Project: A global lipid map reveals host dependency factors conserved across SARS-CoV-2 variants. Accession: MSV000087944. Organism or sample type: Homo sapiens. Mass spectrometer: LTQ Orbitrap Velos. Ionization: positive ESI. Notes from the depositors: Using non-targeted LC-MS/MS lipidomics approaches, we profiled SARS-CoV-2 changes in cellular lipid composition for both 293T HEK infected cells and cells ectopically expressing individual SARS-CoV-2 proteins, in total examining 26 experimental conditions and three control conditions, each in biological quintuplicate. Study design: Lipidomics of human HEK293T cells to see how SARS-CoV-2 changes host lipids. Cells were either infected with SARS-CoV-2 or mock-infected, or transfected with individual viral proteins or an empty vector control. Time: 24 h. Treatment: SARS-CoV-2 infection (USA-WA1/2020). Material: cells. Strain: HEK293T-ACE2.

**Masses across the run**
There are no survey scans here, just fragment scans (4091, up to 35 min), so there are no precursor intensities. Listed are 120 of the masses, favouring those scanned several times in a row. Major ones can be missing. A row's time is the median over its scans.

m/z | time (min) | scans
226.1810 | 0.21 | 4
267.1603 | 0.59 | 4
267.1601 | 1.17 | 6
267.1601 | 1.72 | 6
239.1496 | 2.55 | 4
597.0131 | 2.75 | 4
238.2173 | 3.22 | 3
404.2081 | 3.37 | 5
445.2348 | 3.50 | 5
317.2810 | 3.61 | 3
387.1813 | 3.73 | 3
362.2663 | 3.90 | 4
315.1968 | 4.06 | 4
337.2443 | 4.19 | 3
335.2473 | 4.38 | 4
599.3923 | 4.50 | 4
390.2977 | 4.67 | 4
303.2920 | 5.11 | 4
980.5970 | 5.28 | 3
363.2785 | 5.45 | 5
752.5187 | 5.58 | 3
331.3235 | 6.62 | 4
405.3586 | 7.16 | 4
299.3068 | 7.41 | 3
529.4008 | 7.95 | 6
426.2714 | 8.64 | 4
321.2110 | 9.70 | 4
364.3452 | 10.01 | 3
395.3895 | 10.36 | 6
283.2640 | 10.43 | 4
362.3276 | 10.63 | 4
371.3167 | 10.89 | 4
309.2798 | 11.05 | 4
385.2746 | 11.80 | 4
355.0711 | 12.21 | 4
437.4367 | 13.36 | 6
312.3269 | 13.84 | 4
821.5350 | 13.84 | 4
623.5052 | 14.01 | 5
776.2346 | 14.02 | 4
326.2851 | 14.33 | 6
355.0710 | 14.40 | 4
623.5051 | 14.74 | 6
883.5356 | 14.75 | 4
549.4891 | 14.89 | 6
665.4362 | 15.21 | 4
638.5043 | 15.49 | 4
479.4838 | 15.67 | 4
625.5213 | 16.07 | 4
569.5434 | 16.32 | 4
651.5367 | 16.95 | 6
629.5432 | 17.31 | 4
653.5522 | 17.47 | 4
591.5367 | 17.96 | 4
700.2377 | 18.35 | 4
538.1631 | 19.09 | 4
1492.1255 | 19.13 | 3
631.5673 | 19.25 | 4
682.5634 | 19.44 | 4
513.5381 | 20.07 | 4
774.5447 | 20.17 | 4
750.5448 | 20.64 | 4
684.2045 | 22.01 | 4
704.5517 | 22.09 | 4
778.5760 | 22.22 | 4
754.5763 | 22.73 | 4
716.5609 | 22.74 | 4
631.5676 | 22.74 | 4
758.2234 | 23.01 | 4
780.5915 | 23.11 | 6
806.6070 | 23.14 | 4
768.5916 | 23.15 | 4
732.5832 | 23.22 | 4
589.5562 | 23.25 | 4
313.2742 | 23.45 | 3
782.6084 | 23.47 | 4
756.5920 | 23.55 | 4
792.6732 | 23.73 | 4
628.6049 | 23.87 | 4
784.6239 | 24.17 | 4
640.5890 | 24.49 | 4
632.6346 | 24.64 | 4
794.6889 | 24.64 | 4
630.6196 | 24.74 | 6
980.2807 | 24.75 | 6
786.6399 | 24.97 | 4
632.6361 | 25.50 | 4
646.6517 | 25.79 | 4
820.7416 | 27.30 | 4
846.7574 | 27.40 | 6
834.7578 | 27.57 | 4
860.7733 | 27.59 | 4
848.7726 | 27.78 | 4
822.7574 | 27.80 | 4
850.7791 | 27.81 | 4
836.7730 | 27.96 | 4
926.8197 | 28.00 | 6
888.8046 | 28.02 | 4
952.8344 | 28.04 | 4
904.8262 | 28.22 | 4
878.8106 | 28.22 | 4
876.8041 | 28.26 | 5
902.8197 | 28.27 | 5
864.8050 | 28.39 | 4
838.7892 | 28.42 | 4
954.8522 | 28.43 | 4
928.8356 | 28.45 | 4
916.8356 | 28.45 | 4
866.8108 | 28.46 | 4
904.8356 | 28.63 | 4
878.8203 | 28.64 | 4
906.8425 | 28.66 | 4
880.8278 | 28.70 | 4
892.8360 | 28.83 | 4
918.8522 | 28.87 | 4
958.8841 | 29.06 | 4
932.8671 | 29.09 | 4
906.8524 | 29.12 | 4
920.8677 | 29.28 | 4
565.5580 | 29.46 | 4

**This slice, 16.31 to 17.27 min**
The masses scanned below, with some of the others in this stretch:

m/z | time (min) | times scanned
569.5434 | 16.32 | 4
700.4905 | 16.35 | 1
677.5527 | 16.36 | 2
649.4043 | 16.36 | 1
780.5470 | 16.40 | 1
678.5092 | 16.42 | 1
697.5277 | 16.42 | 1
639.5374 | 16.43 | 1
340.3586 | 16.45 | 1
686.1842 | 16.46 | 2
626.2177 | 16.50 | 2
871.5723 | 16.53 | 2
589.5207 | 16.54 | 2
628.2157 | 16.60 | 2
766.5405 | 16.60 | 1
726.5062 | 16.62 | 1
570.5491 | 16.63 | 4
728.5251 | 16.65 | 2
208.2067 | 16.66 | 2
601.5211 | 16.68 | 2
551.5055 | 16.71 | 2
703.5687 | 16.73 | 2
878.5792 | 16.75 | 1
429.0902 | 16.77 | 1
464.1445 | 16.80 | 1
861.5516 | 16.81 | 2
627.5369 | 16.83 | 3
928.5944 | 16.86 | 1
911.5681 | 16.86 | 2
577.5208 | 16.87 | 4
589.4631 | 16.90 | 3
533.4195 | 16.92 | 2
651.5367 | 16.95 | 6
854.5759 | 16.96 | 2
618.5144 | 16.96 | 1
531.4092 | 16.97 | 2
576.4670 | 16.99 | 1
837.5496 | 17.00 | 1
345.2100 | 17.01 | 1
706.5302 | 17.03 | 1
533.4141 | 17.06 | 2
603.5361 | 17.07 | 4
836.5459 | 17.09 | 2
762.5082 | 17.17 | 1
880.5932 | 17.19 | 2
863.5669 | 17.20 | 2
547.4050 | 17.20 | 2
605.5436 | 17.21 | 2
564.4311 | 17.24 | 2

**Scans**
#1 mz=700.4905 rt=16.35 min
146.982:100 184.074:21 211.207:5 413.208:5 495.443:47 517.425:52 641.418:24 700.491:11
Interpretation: Level 3: C36H72NO8P | [M+Na]+ | PC 28:0 or isomer. Only the total of carbons and double bonds is known.
Peaks:
- 700.491: C36H72NNaO8P+ (precursor)
- 517.425: C31H58NaO4+
- 495.443: C31H59O4+
- 413.208: C19H35NaO6P+
- 211.207: C14H27O+
- 146.982: C2H5NaO4P+

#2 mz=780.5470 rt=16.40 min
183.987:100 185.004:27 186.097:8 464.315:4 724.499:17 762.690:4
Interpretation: Ion formula probably C44H77NO8P+. The selected precursor is its M+2 isotope peak.

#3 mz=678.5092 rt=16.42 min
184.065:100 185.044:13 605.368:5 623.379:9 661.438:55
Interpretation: Appears at about the same time as scan 1, and together they fit one molecule, C36H72NO8P, as [M+Na]+ there and [M+H]+ here. That would make the ion C36H73NO8P+.

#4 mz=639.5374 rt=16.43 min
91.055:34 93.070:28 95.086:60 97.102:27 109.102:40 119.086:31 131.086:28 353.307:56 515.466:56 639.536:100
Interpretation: Ion formula probably C42H71O4+.
Peaks:
- 639.536: C42H71O4+ (precursor)
- 353.307: C22H41O3+
- 131.086: C10H11+
- 119.086: C9H11+
- 109.102: C8H13+
- 97.102: C7H13+
- 95.086: C7H11+
- 93.070: C7H9+
- 91.055: C7H7+

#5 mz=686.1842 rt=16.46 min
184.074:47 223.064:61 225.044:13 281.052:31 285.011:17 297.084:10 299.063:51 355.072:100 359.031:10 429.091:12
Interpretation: No confident match or formula.

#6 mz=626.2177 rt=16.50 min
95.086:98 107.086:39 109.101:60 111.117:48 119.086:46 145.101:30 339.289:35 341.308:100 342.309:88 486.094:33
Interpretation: Reads as siloxane background ion. A better scan would help confirm this. Estimated probability 0.93.

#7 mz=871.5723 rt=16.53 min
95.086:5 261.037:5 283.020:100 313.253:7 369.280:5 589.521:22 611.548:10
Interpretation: Tentatively the lipid PI O-36:2 (C45H85O12P, [M+Na]+). Estimated probability 0.61.
Peaks:
- 369.280: C25H37O2+
- 313.253: C22H33O+
- 283.020: C6H13NaO9P+
- 95.086: C7H11+

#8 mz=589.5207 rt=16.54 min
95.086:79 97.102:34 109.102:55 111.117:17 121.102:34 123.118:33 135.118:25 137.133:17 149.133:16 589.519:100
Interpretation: Ion formula C38H69O4+; adduct and structure open. Estimated probability 0.99.
Peaks:
- 589.519: C38H69O4+ (precursor)
- 149.133: C11H17+
- 137.133: C10H17+
- 135.118: C10H15+
- 123.118: C9H15+
- 121.102: C9H13+
- 111.117: C8H15+
- 109.102: C8H13+
- 97.102: C7H13+
- 95.086: C7H11+

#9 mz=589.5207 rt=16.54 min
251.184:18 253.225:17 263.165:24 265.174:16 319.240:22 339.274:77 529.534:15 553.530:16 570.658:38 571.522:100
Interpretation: Ion formula C38H69O4+; adduct and structure open. A better scan would help confirm this. Some main peaks are unassigned, so the spectrum may be mixed.

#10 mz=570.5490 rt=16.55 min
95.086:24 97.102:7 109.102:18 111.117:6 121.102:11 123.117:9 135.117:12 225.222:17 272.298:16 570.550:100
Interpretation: Ion formula probably C35H72NO4+. A better scan would help confirm this. Estimated probability 0.74.
Peaks:
- 570.550: C35H72NO4+ (precursor)
- 225.222: C15H29O+
- 135.117: C10H15+
- 123.117: C9H15+
- 121.102: C9H13+
- 111.117: C8H15+
- 109.102: C8H13+
- 97.102: C7H13+
- 95.086: C7H11+

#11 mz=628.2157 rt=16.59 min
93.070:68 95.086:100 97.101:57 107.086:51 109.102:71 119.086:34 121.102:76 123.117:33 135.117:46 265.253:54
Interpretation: Fragments with one fitting formula: 135.117 C10H15+, 123.117 C9H15+, 121.102 C9H13+, 119.086 C9H11+, 109.102 C8H13+, 107.086 C8H11+, 97.101 C7H13+, 95.086 C7H11+, 93.070 C7H9+. Ranked ion formulas (unconfirmed): C33H35NNaO10+ 0.09; C30H34N3O12+ 0.09.

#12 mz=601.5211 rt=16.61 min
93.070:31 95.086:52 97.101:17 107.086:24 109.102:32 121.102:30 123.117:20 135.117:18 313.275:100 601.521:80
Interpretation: Ion formula probably C39H69O4+.
Peaks:
- 601.521: C39H69O4+ (precursor)
- 313.275: C19H37O3+
- 135.117: C10H15+
- 123.117: C9H15+
- 121.102: C9H13+
- 109.102: C8H13+
- 107.086: C8H11+
- 97.101: C7H13+
- 95.086: C7H11+
- 93.070: C7H9+

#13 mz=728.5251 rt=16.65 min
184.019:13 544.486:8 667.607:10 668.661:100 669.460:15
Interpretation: Ion formula probably C38H76NNaO8P+. A better scan would help confirm this. Some main peaks are unassigned, so the spectrum may be mixed.

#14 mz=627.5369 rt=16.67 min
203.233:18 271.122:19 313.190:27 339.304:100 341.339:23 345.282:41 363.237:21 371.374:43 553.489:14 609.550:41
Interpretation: Ion formula C41H71O4+; adduct and structure open. A better scan would help confirm this. Some main peaks are unassigned, so the spectrum may be mixed.

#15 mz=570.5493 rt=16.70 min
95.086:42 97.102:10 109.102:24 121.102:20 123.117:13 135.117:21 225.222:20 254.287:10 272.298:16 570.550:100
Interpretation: Ion formula probably C35H72NO4+. A better scan would help confirm this. Estimated probability 0.65.
Peaks:
- 570.550: C35H72NO4+ (precursor)
- 225.222: C15H29O+
- 135.117: C10H15+
- 123.117: C9H15+
- 121.102: C9H13+
- 109.102: C8H13+
- 97.102: C7H13+
- 95.086: C7H11+

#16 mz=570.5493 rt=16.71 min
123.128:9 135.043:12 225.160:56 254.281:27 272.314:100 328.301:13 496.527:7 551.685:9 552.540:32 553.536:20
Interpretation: Ion formula probably C35H72NO4+. A better scan would help confirm this. Some main peaks are unassigned, so the spectrum may be mixed.

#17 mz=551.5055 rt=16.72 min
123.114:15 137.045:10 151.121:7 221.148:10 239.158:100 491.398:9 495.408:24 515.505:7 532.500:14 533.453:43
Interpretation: Ion formula C35H67O4+; adduct and structure open. A better scan would help confirm this. Some main peaks are unassigned, so the spectrum may be mixed.

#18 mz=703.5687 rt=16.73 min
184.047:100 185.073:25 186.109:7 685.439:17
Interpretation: Ion formula probably C47H75O4+. A better scan would help confirm this. Some main peaks are unassigned, so the spectrum may be mixed.

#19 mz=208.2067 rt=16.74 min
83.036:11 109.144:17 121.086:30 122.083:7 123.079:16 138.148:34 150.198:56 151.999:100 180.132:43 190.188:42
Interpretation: Ion formula probably C14H26N+. Some main peaks are unassigned, so the spectrum may be mixed.

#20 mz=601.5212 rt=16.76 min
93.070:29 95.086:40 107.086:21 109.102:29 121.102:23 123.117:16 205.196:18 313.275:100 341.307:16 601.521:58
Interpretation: Ion formula probably C39H69O4+.
Peaks:
- 601.521: C39H69O4+ (precursor)
- 341.307: C21H41O3+
- 313.275: C19H37O3+
- 205.196: C15H25+
- 123.117: C9H15+
- 121.102: C9H13+
- 109.102: C8H13+
- 107.086: C8H11+
- 95.086: C7H11+
- 93.070: C7H9+

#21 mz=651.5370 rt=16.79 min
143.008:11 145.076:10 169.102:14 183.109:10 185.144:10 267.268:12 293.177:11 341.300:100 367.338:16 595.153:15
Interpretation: Ion formula C43H71O4+; adduct and structure open. A better scan would help confirm this. Some main peaks are unassigned, so the spectrum may be mixed.

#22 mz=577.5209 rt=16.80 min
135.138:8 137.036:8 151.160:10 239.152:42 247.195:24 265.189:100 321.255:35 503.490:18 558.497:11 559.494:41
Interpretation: Ion formula probably C37H69O4+. A better scan would help confirm this. Some main peaks are unassigned, so the spectrum may be mixed.

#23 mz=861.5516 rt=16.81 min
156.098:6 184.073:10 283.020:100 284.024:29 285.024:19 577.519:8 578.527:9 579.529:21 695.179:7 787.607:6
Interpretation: Ion formula probably C43H83NaO13P+. Estimated probability 0.66.
Peaks:
- 577.519: C35H70NaO4+
- 283.020: C6H13NaO9P+

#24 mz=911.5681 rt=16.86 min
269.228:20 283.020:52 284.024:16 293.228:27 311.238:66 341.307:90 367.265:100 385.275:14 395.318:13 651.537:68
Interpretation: Ion C49H84O13P+, likely [M+H]+ of C49H83O13P; structure open. Estimated probability 0.94. Likely class: Glycerophospholipids.
Peaks:
- 395.318: C24H43O4+
- 385.275: C25H37O3+
- 367.265: C25H35O2+
- 341.307: C21H41O3+
- 311.238: C22H31O+
- 293.228: C22H29+
- 269.228: C20H29+

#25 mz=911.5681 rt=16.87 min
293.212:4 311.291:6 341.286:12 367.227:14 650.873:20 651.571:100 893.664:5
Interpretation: Ion formula C49H84O13P+; adduct and structure open. A better scan would help confirm this.

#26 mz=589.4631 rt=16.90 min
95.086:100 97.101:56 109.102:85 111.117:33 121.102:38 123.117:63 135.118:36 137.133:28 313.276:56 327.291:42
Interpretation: Ranked ion formulas (unconfirmed): C40H61O3+ 0.71. If C40H61O3+: peaks explained: 327.291 C20H39O3+, 313.276 C19H37O3+, 137.133 C10H17+, 135.118 C10H15+, 123.117 C9H15+, 121.102 C9H13+, 111.117 C8H15+, 109.102 C8H13+, 97.101 C7H13+, 95.086 C7H11+.

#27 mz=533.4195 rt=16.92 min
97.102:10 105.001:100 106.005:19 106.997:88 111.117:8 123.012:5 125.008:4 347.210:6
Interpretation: Fragments with one fitting formula: 111.117 C8H15+, 97.102 C7H13+.

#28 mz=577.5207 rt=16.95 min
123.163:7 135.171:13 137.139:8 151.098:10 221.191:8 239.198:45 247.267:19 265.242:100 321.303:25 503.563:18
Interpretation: Ion formula probably C37H69O4+. A better scan would help confirm this. Some main peaks are unassigned, so the spectrum may be mixed.

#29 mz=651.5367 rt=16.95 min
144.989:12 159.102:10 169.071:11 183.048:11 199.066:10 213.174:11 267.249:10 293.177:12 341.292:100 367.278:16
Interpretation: Ion formula probably C43H71O4+. A better scan would help confirm this. Some main peaks are unassigned, so the spectrum may be mixed.

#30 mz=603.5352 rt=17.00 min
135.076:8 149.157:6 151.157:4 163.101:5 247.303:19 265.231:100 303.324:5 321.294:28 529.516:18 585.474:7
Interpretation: Ion formula probably C39H71O4+. A better scan would help confirm this. Some main peaks are unassigned, so the spectrum may be mixed.

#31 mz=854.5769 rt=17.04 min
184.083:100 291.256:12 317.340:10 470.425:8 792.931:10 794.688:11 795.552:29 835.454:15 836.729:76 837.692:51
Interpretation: Ion formula probably C43H85NO13P+. A better scan would help confirm this.

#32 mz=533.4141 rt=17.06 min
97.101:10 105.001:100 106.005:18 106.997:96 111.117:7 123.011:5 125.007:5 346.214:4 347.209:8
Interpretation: Fragments with one fitting formula: 111.117 C8H15+, 97.101 C7H13+.

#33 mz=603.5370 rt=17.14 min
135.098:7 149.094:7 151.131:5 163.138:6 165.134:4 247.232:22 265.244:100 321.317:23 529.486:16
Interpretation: Ion formula probably C39H71O4+. Some main peaks are unassigned, so the spectrum may be mixed.

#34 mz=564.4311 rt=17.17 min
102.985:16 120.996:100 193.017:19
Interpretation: Ion formula C30H62NO6S+; adduct and structure open. Estimated probability 0.92.
Peaks:
- 193.017: C6H9O5S+
- 120.996: C3H5O3S+
- 102.985: C3H3O2S+

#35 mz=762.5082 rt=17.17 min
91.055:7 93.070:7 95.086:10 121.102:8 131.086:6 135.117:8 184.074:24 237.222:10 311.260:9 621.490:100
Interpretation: Ion formula C43H73NO8P+; adduct and structure open. Estimated probability 1.00.
Peaks:
- 621.490: C41H65O4+
- 311.260: C19H35O3+
- 237.222: C16H29O+
- 184.074: C5H15NO4P+
- 135.117: C10H15+
- 131.086: C10H11+
- 121.102: C9H13+
- 95.086: C7H11+
- 93.070: C7H9+
- 91.055: C7H7+

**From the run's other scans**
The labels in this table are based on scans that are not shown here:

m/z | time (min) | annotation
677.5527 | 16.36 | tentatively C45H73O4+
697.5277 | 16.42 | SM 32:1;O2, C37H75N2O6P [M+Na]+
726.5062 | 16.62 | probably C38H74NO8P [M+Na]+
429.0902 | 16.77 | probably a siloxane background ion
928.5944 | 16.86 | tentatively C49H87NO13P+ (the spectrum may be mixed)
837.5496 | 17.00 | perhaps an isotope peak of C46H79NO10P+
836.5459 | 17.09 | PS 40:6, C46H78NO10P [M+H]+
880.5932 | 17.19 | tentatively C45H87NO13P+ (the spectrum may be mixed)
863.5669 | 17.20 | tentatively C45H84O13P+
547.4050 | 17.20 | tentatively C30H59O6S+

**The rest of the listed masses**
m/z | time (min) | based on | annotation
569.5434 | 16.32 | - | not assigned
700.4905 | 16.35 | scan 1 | tentatively PC 28:0 or an isomer, C36H72NO8P [M+Na]+
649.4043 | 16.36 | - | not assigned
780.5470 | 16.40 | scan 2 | perhaps an isotope peak of C44H77NO8P+
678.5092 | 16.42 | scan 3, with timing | probably [M+H]+ of the molecule that gives 700.4905 (tentatively PC 28:0 or an isomer)
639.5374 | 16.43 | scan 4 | tentatively C42H71O4+
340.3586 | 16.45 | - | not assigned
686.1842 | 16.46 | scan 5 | not assigned
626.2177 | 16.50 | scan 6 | probably a siloxane background ion
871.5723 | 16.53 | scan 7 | tentatively PI O-36:2, C45H85O12P [M+Na]+
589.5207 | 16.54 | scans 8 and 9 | C38H69O4+
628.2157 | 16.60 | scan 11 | not assigned
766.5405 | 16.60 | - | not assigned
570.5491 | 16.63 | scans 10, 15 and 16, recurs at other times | tentatively C35H72NO4+ (perhaps background, or a peak's tail)
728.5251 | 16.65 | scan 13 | tentatively C38H76NNaO8P+ (the spectrum may be mixed)
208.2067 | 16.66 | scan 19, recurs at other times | tentatively C14H26N+ (the spectrum may be mixed) (perhaps background, or a peak's tail)
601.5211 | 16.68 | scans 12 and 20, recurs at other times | tentatively C39H69O4+ (perhaps background, or a peak's tail)
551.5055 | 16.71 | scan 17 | probably C35H67O4+ (the spectrum may be mixed)
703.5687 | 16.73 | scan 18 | tentatively C47H75O4+ (the spectrum may be mixed)
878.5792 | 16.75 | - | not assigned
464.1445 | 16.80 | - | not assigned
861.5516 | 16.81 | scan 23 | tentatively C43H83NaO13P+
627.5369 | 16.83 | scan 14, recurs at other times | probably C41H71O4+ (the spectrum may be mixed) (perhaps background, or a peak's tail)
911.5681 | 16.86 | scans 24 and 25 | probably C49H83O13P [M+H]+
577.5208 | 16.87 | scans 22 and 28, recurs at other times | tentatively C37H69O4+ (the spectrum may be mixed) (perhaps background, or a peak's tail)
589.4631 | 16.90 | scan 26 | not assigned
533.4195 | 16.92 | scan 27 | not assigned
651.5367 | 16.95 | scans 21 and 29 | probably C43H71O4+ (the spectrum may be mixed)
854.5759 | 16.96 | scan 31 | tentatively C43H85NO13P+
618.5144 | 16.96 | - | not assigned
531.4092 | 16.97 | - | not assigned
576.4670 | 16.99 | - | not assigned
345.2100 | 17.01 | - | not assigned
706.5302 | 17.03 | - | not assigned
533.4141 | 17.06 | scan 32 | not assigned
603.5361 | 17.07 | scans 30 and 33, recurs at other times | tentatively C39H71O4+ (the spectrum may be mixed) (perhaps background, or a peak's tail)
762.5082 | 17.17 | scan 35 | C43H73NO8P+
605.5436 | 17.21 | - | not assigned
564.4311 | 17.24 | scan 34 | C30H62NO6S+

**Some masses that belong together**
- At 16.35 min, 2 masses probably come from one molecule, tentatively PC 28:0 or an isomer (C36H72NO8P): 700.4905 [M+Na]+ and 678.5092 [M+H]+.